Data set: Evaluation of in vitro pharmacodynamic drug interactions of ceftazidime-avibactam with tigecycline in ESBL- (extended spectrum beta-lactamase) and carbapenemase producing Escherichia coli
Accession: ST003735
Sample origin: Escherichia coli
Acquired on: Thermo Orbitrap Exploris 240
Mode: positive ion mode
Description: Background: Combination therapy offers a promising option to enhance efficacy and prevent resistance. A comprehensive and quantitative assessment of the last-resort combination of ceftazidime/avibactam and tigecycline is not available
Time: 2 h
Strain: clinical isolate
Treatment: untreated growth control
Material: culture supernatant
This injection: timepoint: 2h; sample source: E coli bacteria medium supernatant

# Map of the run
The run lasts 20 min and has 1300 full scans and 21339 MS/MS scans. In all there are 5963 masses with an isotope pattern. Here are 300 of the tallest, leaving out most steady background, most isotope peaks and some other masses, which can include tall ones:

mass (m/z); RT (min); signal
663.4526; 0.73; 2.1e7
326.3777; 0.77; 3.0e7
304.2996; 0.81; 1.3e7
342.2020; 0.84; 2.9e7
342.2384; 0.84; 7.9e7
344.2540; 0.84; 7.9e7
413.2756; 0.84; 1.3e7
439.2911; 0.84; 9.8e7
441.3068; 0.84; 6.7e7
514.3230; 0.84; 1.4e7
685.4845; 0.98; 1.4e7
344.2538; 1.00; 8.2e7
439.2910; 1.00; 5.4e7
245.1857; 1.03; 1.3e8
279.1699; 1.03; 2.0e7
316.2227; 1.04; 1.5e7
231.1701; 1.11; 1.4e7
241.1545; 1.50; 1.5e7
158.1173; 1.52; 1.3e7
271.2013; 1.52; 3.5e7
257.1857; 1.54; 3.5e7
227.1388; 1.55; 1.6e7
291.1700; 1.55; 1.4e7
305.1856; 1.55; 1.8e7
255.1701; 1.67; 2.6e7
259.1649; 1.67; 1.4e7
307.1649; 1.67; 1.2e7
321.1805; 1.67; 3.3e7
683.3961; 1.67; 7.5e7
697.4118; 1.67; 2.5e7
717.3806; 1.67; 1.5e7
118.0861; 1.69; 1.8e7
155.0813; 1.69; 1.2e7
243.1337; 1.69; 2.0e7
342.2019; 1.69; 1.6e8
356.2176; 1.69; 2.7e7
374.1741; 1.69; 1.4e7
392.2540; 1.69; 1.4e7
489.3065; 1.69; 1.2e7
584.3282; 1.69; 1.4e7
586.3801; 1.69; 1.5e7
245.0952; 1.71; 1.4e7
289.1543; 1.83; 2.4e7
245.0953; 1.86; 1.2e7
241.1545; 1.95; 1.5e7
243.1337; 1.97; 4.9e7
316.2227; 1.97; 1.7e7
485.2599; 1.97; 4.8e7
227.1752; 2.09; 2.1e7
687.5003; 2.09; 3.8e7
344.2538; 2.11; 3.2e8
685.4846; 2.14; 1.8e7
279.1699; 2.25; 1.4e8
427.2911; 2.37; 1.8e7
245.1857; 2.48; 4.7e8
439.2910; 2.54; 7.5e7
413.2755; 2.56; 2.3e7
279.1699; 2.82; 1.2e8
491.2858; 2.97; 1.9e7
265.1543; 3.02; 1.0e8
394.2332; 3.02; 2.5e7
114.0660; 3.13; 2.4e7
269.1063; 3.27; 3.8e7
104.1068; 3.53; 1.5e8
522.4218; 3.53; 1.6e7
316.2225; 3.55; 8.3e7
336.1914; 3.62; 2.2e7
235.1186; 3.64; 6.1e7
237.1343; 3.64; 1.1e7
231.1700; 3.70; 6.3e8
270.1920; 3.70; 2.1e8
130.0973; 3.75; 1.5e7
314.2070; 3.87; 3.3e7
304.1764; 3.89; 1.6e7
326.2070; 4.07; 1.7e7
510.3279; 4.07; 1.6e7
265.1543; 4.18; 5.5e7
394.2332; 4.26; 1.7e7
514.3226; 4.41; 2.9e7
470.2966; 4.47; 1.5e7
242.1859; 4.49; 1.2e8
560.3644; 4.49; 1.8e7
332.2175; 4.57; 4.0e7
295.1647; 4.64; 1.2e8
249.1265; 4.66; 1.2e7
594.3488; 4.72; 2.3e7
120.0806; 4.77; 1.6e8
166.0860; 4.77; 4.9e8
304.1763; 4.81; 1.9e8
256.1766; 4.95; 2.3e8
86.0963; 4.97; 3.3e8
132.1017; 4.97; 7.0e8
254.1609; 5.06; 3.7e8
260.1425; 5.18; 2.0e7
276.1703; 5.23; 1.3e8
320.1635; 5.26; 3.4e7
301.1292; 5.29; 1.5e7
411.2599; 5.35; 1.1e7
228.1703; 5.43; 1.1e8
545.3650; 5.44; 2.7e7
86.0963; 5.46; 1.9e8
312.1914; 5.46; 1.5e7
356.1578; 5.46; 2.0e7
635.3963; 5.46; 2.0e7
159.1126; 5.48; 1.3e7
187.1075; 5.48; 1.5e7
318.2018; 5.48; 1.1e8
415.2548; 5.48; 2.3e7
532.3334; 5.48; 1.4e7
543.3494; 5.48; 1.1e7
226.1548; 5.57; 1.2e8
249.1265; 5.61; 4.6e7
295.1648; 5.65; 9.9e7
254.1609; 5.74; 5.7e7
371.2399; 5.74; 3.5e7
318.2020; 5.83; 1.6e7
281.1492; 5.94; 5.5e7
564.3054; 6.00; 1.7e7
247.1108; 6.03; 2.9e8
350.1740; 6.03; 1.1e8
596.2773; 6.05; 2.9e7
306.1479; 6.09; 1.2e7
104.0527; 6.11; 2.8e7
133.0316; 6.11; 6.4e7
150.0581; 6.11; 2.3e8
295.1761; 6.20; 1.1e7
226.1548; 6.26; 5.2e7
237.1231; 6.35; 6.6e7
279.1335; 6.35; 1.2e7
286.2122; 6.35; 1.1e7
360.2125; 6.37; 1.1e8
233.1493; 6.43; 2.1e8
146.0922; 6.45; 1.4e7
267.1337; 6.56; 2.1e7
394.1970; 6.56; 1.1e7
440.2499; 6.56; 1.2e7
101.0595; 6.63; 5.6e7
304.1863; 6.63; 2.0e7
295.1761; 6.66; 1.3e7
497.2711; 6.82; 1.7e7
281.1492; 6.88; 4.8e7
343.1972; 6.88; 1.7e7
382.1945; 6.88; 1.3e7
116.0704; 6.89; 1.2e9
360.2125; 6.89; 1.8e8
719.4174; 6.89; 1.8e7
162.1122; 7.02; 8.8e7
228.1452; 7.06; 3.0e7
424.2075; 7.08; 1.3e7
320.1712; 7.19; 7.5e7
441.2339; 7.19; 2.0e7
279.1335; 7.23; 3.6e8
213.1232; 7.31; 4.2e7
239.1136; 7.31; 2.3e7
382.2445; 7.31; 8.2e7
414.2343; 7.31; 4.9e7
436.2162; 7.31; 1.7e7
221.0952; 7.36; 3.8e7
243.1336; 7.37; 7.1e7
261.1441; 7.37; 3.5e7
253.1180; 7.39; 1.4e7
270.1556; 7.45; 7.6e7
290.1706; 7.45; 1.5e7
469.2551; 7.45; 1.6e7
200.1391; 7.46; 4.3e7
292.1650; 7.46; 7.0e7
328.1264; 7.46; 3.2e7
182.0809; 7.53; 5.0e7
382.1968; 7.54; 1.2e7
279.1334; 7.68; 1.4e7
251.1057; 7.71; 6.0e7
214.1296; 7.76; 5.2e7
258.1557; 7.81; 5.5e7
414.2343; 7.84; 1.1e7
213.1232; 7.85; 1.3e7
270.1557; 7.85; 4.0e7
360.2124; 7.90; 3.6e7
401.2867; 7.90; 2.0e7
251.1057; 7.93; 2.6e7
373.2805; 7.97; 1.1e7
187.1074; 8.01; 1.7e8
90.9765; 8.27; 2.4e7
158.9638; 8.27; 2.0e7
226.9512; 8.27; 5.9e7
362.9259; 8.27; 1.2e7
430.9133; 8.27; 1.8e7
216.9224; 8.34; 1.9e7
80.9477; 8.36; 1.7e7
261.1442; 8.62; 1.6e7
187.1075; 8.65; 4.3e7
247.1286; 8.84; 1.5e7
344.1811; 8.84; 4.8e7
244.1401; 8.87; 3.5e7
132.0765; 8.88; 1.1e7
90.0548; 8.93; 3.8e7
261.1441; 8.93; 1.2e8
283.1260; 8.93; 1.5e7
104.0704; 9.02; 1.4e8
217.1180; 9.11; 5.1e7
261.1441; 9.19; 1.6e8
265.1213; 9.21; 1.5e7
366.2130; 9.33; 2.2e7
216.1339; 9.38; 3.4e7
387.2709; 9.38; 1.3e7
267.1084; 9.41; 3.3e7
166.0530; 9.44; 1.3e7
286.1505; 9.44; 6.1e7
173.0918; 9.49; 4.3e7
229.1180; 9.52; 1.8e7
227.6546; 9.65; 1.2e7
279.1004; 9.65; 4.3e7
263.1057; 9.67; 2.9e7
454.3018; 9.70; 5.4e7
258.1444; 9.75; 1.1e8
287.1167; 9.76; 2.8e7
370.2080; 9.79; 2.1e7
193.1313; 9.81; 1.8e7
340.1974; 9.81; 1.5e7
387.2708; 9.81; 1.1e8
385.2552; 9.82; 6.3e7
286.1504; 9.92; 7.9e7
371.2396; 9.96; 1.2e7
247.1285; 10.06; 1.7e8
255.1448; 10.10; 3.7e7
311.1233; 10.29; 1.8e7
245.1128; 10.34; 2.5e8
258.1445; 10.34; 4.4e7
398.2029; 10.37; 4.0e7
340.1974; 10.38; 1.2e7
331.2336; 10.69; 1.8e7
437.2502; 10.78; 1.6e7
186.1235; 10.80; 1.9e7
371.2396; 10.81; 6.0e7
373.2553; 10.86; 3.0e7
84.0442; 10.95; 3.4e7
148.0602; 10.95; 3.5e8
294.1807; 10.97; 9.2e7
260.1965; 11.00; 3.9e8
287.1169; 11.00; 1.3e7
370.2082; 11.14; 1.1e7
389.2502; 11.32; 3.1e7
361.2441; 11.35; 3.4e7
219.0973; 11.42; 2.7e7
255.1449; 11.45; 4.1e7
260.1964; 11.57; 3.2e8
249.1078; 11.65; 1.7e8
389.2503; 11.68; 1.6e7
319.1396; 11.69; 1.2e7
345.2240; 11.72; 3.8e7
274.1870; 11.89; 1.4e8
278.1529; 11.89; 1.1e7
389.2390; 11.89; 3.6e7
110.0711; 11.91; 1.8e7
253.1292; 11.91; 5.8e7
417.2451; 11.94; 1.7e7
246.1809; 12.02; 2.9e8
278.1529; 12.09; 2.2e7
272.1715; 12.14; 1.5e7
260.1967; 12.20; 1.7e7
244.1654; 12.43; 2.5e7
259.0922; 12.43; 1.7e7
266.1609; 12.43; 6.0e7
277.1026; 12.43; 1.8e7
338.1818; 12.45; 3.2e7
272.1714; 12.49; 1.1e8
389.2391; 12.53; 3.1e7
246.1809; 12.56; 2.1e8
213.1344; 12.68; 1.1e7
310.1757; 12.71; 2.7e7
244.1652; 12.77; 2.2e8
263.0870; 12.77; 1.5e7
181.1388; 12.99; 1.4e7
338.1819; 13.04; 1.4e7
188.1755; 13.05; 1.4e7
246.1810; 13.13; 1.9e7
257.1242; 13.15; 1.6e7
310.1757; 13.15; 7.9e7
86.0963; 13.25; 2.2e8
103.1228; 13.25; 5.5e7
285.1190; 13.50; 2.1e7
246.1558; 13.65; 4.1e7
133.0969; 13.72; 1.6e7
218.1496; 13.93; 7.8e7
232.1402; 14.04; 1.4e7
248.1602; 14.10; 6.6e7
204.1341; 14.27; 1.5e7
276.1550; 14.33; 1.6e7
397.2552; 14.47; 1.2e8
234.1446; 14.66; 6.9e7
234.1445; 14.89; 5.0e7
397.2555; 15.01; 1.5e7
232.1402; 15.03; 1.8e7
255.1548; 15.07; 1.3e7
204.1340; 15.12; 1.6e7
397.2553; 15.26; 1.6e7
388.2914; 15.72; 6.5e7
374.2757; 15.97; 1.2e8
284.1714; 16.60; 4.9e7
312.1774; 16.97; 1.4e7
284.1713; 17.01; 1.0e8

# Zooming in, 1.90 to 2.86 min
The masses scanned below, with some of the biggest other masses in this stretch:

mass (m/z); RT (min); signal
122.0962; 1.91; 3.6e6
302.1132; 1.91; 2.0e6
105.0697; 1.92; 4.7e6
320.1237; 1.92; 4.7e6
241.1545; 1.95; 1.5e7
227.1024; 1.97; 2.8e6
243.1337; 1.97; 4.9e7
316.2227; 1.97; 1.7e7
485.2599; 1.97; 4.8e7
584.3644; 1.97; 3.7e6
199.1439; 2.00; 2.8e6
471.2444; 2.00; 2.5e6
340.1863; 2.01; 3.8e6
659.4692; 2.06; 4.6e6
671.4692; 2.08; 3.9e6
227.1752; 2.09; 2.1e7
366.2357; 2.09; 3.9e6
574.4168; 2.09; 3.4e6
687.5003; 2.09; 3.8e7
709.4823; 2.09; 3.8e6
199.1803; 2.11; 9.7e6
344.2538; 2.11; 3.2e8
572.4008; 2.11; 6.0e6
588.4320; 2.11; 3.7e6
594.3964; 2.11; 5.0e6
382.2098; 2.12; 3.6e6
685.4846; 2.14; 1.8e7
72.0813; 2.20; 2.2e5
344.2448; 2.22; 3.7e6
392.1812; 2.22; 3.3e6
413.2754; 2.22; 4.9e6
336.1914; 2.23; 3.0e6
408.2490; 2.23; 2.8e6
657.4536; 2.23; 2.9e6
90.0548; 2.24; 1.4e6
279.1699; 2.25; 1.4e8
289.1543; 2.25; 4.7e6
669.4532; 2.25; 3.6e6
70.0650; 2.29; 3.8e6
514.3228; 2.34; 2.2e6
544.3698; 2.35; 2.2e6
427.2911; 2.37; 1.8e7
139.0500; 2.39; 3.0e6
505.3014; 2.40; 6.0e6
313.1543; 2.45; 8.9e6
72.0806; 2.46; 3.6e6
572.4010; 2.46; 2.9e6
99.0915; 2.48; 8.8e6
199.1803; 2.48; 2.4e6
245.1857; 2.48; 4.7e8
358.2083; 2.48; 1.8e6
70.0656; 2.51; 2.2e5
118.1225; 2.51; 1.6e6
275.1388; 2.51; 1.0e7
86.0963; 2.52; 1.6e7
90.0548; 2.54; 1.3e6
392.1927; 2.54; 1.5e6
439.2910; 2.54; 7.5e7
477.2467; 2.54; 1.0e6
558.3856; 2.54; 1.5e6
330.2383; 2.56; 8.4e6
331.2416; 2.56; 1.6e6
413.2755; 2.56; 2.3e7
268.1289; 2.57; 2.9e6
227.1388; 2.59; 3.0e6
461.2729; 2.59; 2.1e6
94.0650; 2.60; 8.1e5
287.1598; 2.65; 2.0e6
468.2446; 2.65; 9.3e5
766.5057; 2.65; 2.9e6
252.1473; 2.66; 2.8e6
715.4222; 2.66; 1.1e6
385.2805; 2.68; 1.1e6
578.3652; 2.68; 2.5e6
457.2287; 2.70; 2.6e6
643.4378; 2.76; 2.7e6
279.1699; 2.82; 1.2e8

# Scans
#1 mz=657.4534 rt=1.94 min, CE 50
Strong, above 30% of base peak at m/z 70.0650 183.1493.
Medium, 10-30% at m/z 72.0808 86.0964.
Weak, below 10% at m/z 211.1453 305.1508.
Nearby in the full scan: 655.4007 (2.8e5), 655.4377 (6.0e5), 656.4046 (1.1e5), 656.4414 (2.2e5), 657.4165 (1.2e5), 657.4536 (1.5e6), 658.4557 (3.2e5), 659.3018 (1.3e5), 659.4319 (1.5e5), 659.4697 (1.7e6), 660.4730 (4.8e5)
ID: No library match. No confident formula. Small ions: 86.0964 C5H12N+, 72.0808 C4H10N+, 70.0650 C4H8N+. Possible markers: 86.0964 (leucine or isoleucine immonium), 70.0650 (proline immonium).

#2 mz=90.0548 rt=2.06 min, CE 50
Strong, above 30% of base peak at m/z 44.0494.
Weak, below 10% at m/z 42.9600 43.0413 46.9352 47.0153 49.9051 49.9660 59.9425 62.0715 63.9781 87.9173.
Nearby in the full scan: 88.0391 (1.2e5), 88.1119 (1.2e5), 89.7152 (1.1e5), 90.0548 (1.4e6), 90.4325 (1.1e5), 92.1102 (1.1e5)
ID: [M+H]+ of C3H7NO2; best candidate, uncertain: Sarcosine, CNCC(=O)O. (p = 0.52).
Peaks:
- m/z 44.0494 C2H6N+
Structure candidates for C3H7NO2 [M+H]+, most likely first:
- 0.52 Sarcosine, CNCC(=O)O
- 0.48 other

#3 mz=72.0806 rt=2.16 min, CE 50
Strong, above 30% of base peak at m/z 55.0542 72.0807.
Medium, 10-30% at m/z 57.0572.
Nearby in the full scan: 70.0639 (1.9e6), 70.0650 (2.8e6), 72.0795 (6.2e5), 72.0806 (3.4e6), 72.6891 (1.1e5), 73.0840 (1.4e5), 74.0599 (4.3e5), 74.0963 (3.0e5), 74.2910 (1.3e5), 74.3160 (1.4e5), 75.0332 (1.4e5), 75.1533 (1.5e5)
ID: Ion formula C4H10N+; adduct and structure open. May be an in-source fragment. (p = 1.00).
Peaks:
- m/z 55.0542 C4H7+
- m/z 72.0807 precursor

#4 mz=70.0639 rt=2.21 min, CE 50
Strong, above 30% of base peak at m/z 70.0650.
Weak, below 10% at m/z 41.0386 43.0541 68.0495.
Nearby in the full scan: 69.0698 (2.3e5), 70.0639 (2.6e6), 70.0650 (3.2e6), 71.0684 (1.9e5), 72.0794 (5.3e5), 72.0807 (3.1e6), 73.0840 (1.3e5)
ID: Tentative composition C4H8N+. (p = 0.88).
Peaks:
- m/z 41.0386 C3H5+
- m/z 43.0541 C3H7+
- m/z 70.0650 precursor

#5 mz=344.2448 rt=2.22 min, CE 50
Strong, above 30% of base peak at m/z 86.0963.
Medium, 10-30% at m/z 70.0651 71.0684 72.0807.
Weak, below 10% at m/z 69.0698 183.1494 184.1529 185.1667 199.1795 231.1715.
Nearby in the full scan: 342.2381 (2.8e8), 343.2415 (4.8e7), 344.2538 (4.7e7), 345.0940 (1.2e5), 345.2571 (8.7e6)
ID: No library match. No confident formula. Small ions: 86.0963 C5H12N+, 72.0807 C4H10N+, 70.0651 C4H8N+, 69.0698 C5H9+. Possible markers: 86.0963 (leucine or isoleucine immonium), 70.0651 (proline immonium). The spectrum may be mixed.

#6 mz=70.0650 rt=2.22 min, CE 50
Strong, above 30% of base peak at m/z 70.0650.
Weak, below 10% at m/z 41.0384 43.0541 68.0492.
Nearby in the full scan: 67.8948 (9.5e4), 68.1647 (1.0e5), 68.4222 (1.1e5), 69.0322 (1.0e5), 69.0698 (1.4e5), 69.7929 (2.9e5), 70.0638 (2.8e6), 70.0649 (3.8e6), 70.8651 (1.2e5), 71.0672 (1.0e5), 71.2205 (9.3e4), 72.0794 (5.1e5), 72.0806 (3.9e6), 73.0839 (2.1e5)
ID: Ion formula C4H8N+; adduct and structure open. (p = 0.99).
Peaks:
- m/z 41.0384 C3H5+
- m/z 43.0541 C3H7+
- m/z 70.0650 precursor

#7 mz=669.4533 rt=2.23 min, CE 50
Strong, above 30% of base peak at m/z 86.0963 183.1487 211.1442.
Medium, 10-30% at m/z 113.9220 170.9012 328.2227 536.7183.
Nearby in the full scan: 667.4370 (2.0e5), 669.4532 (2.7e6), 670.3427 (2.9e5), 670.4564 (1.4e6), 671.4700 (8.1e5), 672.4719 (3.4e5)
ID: Tentative composition C33H61N6O8+. This scan alone may not settle the call. (p = 0.71).
Peaks:
- m/z 86.0963 C5H12N+
- m/z 183.1487 C10H19N2O+
- m/z 211.1442 C11H19N2O2+
- m/z 328.2227 C16H30N3O4+

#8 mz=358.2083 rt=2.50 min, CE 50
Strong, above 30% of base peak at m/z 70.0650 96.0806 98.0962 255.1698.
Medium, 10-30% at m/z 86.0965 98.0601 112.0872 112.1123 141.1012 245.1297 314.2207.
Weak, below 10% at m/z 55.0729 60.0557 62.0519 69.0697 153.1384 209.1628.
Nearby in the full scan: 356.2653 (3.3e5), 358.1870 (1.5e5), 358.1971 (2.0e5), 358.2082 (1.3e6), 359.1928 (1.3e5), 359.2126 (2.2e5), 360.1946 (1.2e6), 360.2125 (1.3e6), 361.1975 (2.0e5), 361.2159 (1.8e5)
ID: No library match. Candidate ion formulas, none certain: C15H28N5O5+, score 0.66. The first would be C15H27N5O5 as [M+H]+. If C15H28N5O5+: fragment formulas: 255.1698 C13H23N2O3+, 153.1384 C9H17N2+, 112.1123 C7H14N+, 112.0872 C5H10N3+, 98.0962 C6H12N+, 98.0601 C5H8NO+, 96.0806 C6H10N+, 86.0965 C5H12N+, 70.0650 C4H8N+, 69.0697 C5H9+.

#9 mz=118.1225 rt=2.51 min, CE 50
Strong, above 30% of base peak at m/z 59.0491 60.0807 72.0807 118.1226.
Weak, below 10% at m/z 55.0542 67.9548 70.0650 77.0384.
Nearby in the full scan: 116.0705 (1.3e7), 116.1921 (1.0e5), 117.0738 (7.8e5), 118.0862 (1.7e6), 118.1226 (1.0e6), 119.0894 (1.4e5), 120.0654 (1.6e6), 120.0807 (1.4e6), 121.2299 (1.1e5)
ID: Likely formula C6H16NO ([M]+, ion C6H16NO+). (p = 0.84) Likely class: Organonitrogen compounds. The spectrum may be mixed.
Peaks:
- m/z 55.0542 C4H7+
- m/z 59.0491 C3H7O+
- m/z 60.0807 C3H10N+
- m/z 70.0650 C4H8N+
- m/z 72.0807 C4H10N+
- m/z 118.1226 precursor
Structure candidates for C6H16NO [M]+, most likely first:
- 0.44 2-methylcholine, CC(O)C[N+](C)(C)C
- 0.26 3-hydroxypropyl(trimethyl)azanium, C[N+](C)(C)CCCO
- 0.30 other

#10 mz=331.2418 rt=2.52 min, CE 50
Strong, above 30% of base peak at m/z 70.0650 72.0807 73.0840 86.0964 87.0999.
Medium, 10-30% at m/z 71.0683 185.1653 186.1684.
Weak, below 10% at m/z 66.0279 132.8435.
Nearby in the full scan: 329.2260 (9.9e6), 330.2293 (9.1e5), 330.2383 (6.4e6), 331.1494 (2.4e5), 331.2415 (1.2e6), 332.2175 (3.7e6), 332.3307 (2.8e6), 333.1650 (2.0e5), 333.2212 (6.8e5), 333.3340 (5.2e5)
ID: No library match. No confident formula. Small ions: 86.0964 C5H12N+, 72.0807 C4H10N+, 70.0650 C4H8N+. Possible markers: 86.0964 (leucine or isoleucine immonium), 70.0650 (proline immonium).

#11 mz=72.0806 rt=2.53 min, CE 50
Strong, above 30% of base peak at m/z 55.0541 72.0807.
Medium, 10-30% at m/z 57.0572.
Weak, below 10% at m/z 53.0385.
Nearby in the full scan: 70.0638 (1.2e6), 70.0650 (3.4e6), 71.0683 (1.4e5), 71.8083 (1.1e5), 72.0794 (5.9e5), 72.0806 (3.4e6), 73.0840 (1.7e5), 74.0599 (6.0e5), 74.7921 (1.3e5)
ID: Ion formula C4H10N+; adduct and structure open. May be an in-source fragment. (p = 1.00).
Peaks:
- m/z 55.0541 C4H7+
- m/z 72.0807 precursor

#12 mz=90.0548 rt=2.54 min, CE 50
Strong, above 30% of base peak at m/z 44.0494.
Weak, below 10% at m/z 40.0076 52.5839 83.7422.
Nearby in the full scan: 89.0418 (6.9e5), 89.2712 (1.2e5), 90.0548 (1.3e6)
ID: Ion formula C3H8NO2+; adduct and structure open. This scan alone may not settle the call. (p = 0.98).
Peaks:
- m/z 44.0494 C2H6N+

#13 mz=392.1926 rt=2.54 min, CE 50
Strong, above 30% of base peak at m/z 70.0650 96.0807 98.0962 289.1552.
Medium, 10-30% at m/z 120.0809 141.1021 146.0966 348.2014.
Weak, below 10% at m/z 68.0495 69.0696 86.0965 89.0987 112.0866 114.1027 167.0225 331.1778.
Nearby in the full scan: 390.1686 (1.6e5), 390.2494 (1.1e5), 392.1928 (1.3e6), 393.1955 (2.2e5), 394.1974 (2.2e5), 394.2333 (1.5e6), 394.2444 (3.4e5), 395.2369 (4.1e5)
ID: Tentative composition C18H26N5O5+. (p = 0.53).
Peaks:
- m/z 68.0495 C4H6N+
- m/z 69.0696 C5H9+
- m/z 70.0650 C4H8N+
- m/z 86.0965 C5H12N+
- m/z 96.0807 C6H10N+
- m/z 98.0962 C6H12N+
- m/z 112.0866 C5H10N3+
- m/z 114.1027 C5H12N3+
- m/z 120.0809 C8H10N+
- m/z 141.1021 C7H13N2O+
- m/z 146.0966 C10H12N+
- m/z 289.1552 C16H21N2O3+

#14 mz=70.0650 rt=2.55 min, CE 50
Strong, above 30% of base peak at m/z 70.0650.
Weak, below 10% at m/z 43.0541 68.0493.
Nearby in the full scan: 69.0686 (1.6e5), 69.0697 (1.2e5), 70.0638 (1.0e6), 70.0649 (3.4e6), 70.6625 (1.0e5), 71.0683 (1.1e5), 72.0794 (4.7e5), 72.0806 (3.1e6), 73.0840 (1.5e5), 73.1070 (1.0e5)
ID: Elutes with scan 13, whose fragments include this mass, so it may be a piece broken off in the ion source. Going by this scan only: Ion formula C4H8N+; adduct and structure open. (p = 0.99).
Peaks:
- m/z 43.0541 C3H7+
- m/z 70.0650 precursor

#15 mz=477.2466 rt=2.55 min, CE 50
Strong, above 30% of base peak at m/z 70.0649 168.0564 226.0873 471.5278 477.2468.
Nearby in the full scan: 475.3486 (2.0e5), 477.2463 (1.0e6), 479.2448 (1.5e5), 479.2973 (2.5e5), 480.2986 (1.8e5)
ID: Likely formula C22H38N4O5 ([M+K]+, ion C22H38KN4O5+). (p = 0.92). Likely class: Polypeptides. This ion alone may not settle the call.
Peaks:
- m/z 70.0649 C4H8N+
- m/z 226.0873 C12H15KN2+•
- m/z 477.2468 precursor

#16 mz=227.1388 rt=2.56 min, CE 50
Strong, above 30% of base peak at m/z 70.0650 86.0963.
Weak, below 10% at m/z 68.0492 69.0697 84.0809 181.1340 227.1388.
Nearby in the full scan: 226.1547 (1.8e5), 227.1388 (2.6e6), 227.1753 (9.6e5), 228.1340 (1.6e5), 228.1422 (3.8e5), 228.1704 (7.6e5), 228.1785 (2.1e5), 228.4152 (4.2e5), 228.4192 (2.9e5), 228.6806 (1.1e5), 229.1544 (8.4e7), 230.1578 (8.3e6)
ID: Likely formula C11H18N2O3 ([M+H]+, ion C11H19N2O3+). (p = 0.91). Likely class: Carboxylic acids and derivatives.
Peaks:
- m/z 68.0492 C4H6N+
- m/z 70.0650 C4H8N+
- m/z 86.0963 C5H12N+
- m/z 227.1388 precursor
Structure candidates for C11H18N2O3 [M+H]+, most likely first:
- 0.08 CCC(C)C1NC(=O)C2C(O)CCN2C1=O
- 0.05 CCC(C)C1NC(=O)C2CCC(O)N2C1=O
- 0.04 cyclo(2-Hydroxy-Pro-Leu), CC(C)CC1NC(=O)C2(O)CCCN2C1=O
- 0.04 Staphyloamide A, CCC(C)C1NC(=O)C2(O)CCCN2C1=O
- 0.03 CC(C)CC1NC(=O)C2C(O)CCN2C1=O
- 0.76 other

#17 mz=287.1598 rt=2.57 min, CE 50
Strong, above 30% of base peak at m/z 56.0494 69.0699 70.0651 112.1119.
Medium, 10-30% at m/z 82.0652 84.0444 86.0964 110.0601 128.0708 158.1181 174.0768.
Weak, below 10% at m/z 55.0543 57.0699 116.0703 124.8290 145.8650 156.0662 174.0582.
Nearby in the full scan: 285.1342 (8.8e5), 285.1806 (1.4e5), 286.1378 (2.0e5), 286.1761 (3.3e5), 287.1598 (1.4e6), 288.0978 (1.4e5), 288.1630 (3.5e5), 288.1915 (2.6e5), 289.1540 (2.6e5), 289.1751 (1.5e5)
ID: Ion formula C13H23N2O5+; adduct and structure open. (p = 0.92). Likely class: Carboxylic acids and derivatives.
Peaks:
- m/z 55.0543 C4H7+
- m/z 56.0494 C3H6N+
- m/z 57.0699 C4H9+
- m/z 69.0699 C5H9+
- m/z 70.0651 C4H8N+
- m/z 82.0652 C5H8N+
- m/z 84.0444 C4H6NO+
- m/z 86.0964 C5H12N+
- m/z 110.0601 C6H8NO+
- m/z 112.1119 C7H14N+
- m/z 116.0703 C5H10NO2+
- m/z 128.0708 C6H10NO2+
- m/z 156.0662 C7H10NO3+
- m/z 158.1181 C8H16NO2+
- m/z 174.0768 C7H12NO4+

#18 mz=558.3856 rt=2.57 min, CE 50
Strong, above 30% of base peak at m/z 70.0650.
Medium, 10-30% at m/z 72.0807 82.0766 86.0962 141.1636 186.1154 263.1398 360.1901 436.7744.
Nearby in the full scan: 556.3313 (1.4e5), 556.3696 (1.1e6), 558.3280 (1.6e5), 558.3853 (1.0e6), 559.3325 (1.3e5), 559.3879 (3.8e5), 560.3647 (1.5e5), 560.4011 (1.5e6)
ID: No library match. No confident formula. Small ions: 141.1636 C10H21+, 86.0962 C5H12N+, 72.0807 C4H10N+, 70.0650 C4H8N+. Possible markers: 70.0650 (proline immonium).

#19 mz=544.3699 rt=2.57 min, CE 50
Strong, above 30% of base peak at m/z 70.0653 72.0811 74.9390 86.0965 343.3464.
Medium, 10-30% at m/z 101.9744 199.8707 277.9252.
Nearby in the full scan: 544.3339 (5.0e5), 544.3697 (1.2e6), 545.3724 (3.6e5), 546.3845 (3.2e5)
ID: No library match. No confident formula. Small ions: 86.0965 C5H12N+, 72.0811 C4H10N+, 70.0653 C4H8N+. Possible markers: 86.0965 (leucine or isoleucine immonium), 70.0653 (proline immonium).

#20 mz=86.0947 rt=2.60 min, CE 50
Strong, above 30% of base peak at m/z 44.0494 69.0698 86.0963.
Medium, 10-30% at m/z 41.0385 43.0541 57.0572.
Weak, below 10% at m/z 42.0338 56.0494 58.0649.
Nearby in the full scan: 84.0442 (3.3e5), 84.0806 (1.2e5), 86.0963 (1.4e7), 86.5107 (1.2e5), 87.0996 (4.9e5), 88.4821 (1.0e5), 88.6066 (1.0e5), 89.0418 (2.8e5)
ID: Likely formula C5H11N ([M+H]+, ion C5H12N+). (p = 0.83).
Peaks:
- m/z 41.0385 C3H5+
- m/z 43.0541 C3H7+
- m/z 44.0494 C2H6N+
- m/z 58.0649 C3H8N+
- m/z 69.0698 C5H9+
- m/z 86.0963 precursor
Structure candidates for C5H11N [M+H]+, most likely first:
- 0.11 Piperidine, C1CCNCC1
- 0.89 other

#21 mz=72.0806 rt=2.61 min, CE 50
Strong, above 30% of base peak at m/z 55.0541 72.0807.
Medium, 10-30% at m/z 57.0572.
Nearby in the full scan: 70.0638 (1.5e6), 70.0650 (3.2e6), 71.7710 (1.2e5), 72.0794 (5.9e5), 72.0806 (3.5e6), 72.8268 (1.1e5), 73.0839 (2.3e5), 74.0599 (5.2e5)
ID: Ion formula C4H10N+; adduct and structure open. May be an in-source fragment. (p = 1.00).
Peaks:
- m/z 55.0541 C4H7+
- m/z 72.0807 precursor

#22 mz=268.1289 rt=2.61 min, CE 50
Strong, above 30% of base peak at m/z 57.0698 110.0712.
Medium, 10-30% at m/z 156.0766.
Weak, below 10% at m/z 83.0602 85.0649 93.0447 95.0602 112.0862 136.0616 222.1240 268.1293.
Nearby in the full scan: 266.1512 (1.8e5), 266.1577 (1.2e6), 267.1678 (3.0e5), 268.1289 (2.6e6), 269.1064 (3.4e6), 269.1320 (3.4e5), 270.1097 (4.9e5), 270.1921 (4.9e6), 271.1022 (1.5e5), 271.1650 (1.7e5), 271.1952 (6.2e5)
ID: Likely formula C12H17N3O4 ([M+H]+, ion C12H18N3O4+). (p = 0.95). Likely class: Carboxylic acids and derivatives.
Peaks:
- m/z 57.0698 C4H9+
- m/z 83.0602 C4H7N2+
- m/z 85.0649 C5H9O+
- m/z 93.0447 C5H5N2+
- m/z 95.0602 C5H7N2+
- m/z 110.0712 C5H8N3+
- m/z 156.0766 C6H10N3O2+
- m/z 222.1240 C11H16N3O2+
- m/z 268.1293 precursor

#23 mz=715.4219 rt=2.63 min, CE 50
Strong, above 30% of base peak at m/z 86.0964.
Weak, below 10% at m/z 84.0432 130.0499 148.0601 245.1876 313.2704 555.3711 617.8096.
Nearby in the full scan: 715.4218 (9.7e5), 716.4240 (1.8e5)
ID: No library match. No confident formula. Small ions: 148.0601 C5H10NO4+, 86.0964 C5H12N+. Possible markers: 86.0964 (leucine or isoleucine immonium).

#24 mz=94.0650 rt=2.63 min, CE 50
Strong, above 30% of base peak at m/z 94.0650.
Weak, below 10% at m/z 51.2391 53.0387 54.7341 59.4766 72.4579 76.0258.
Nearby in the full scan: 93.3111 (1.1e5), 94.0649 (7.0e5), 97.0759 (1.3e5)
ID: Ion formula C6H8N+; adduct and structure open. This scan alone may not settle the call.

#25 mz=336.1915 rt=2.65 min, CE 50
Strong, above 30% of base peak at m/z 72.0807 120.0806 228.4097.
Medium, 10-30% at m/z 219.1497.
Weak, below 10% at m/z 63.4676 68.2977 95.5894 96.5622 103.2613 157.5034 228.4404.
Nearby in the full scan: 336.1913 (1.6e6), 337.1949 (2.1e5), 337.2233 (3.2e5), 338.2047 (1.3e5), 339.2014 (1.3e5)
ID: Likely formula C17H25N3O4 ([M+H]+, ion C17H26N3O4+). (p = 1.00).
Peaks:
- m/z 72.0807 C4H10N+
- m/z 120.0806 C8H10N+
- m/z 219.1497 C13H19N2O+

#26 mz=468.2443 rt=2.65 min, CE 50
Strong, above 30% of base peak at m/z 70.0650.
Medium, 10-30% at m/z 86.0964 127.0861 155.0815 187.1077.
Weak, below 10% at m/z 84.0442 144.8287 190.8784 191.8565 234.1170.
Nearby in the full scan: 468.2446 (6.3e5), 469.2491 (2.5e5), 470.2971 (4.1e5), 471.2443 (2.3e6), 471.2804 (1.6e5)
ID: Ion formula C21H34N5O7+; adduct and structure open. (p = 0.99). Likely class: Polypeptides.
Peaks:
- m/z 70.0650 C4H8N+
- m/z 84.0442 C4H6NO+
- m/z 86.0964 C5H12N+
- m/z 127.0861 C6H11N2O+
- m/z 155.0815 C7H11N2O2+
- m/z 187.1077 C8H15N2O3+

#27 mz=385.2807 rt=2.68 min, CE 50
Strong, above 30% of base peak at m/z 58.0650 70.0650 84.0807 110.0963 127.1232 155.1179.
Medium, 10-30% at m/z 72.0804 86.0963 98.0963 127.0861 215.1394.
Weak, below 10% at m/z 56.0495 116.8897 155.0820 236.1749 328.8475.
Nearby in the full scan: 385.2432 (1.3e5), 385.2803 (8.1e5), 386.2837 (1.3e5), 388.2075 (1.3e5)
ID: Tentative composition C19H37N4O4+. (p = 0.53).
Peaks:
- m/z 56.0495 C3H6N+
- m/z 58.0650 C3H8N+
- m/z 70.0650 C4H8N+
- m/z 72.0804 C4H10N+
- m/z 84.0807 C5H10N+
- m/z 86.0963 C5H12N+
- m/z 98.0963 C6H12N+
- m/z 110.0963 C7H12N+
- m/z 127.0861 C6H11N2O+
- m/z 127.1232 C7H15N2+
- m/z 155.0820 C7H11N2O2+
- m/z 155.1179 C8H15N2O+
- m/z 215.1394 C10H19N2O3+
- m/z 236.1749 C13H22N3O+

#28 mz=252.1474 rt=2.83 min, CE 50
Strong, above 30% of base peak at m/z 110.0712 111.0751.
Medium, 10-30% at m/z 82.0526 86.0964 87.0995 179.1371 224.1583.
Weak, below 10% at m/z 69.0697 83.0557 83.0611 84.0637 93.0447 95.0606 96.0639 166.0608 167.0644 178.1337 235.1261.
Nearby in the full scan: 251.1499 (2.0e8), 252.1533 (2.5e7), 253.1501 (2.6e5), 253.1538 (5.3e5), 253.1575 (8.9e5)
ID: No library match. No confident formula. Small ions: 110.0712 C5H8N3+, 95.0606 C5H7N2+, 93.0447 C5H5N2+, 86.0964 C5H12N+. Possible markers: 110.0712 (histidine immonium), 86.0964 (leucine or isoleucine immonium). The spectrum may be mixed.

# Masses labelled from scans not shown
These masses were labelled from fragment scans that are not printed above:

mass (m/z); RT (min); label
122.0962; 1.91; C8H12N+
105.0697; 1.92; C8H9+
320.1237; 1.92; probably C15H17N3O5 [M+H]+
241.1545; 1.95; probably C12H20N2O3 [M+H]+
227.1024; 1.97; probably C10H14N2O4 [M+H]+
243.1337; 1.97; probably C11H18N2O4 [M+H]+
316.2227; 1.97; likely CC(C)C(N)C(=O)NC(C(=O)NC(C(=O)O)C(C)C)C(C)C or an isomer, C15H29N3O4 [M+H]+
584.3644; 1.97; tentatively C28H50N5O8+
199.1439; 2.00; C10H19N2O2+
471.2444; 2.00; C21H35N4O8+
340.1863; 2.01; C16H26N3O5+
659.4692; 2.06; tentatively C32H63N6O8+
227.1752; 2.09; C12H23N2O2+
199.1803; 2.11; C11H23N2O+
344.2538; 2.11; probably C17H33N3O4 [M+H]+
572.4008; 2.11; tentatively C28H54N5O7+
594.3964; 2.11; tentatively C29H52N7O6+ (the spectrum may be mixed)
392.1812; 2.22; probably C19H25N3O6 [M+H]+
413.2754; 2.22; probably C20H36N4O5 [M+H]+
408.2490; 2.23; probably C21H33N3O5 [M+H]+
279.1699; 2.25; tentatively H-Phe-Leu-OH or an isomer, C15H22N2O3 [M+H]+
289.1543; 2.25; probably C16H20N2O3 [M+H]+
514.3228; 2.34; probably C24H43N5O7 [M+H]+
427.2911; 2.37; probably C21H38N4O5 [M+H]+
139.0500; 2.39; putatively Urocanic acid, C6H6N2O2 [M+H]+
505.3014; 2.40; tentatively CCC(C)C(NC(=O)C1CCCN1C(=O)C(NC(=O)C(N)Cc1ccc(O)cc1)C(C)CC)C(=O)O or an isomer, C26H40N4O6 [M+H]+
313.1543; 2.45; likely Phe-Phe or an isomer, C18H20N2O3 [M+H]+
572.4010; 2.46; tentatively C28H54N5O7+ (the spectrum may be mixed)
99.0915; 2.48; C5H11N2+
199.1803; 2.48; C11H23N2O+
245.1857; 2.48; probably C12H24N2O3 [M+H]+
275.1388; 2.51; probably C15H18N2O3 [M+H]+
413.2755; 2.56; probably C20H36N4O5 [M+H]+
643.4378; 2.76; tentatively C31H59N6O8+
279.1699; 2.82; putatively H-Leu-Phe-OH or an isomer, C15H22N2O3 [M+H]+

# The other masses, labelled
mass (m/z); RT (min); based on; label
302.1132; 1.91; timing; probably [M+H-H2O]+ of the molecule that gives 320.1237 (C15H17N3O5)
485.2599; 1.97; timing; probably [2M+H]+ of the molecule that gives 243.1337 (C11H18N2O4)
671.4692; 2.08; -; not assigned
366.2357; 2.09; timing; probably [M+Na]+ of the molecule that gives 344.2538 (C17H33N3O4)
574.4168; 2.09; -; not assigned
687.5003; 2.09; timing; probably [2M+H]+ of the molecule that gives 344.2538 (C17H33N3O4)
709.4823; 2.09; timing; probably [2M+Na]+ of the molecule that gives 344.2538 (C17H33N3O4)
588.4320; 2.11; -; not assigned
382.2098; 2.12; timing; probably [M+K]+ of the molecule that gives 344.2538 (C17H33N3O4)
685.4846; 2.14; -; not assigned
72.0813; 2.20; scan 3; C4H10N+
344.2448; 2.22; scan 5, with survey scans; probably an isotope peak of 342.2382
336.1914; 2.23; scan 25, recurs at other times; probably C17H25N3O4 [M+H]+ (perhaps background, or a peak's tail)
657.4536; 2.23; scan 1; not assigned
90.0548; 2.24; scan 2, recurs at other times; tentatively Sarcosine, C3H7NO2 [M+H]+ (perhaps background, or a peak's tail)
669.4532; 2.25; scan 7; tentatively C33H61N6O8+
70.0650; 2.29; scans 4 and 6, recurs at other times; tentatively C4H8N+ (perhaps background, or a peak's tail)
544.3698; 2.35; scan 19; not assigned
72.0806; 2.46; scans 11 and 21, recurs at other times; C4H10N+ (perhaps background, or a peak's tail)
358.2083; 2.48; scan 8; not assigned
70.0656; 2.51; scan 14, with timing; C4H8N+, probably an in-source fragment of the molecule that gives 227.1388 (C11H18N2O3)
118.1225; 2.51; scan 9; probably C6H16NO [M]+ (the spectrum may be mixed)
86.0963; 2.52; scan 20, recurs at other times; probably C5H11N [M+H]+ (perhaps background, or a peak's tail)
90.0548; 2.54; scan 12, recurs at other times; probably C3H8NO2+ (perhaps background, or a peak's tail)
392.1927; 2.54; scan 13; tentatively C18H26N5O5+
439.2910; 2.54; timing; probably [M+H]+ of the molecule that gives 477.2467 (C22H38N4O5)
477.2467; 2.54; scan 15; probably C22H38N4O5 [M+K]+
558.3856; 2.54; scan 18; not assigned
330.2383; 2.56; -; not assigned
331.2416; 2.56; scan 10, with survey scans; probably an isotope peak of 330.2383
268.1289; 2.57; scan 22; probably C12H17N3O4 [M+H]+
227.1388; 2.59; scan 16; probably C11H18N2O3 [M+H]+
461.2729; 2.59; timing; probably [M+Na]+ of the molecule that gives 477.2467 (C22H38N4O5)
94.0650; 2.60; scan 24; probably C6H8N+
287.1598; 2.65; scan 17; C13H23N2O5+
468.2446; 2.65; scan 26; C21H34N5O7+
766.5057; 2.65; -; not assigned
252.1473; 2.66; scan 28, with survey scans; probably an isotope peak of 251.1499
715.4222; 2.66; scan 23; not assigned
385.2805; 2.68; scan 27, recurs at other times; tentatively C19H37N4O4+ (perhaps background, or a peak's tail)
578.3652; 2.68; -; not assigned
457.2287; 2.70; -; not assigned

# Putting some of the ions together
- At 1.92 min, 2 masses probably come from one molecule, C15H17N3O5: 320.1237 [M+H]+ and 302.1132 [M+H-H2O]+.
- At 1.97 min, 2 masses probably come from one molecule, C11H18N2O4: 243.1337 [M+H]+ and 485.2599 [2M+H]+.
- At 2.11 min, 5 masses probably come from one molecule, C17H33N3O4: 344.2538 [M+H]+, 366.2357 [M+Na]+, 382.2098 [M+K]+, 687.5003 [2M+H]+ and 709.4823 [2M+Na]+.
- At 2.54 min, 3 masses probably come from one molecule, C22H38N4O5: 477.2467 [M+K]+, 439.2910 [M+H]+ and 461.2729 [M+Na]+.
- At 2.59 min, 2 masses probably come from one molecule, C11H18N2O3: 227.1388 [M+H]+ and 70.0656 fragment.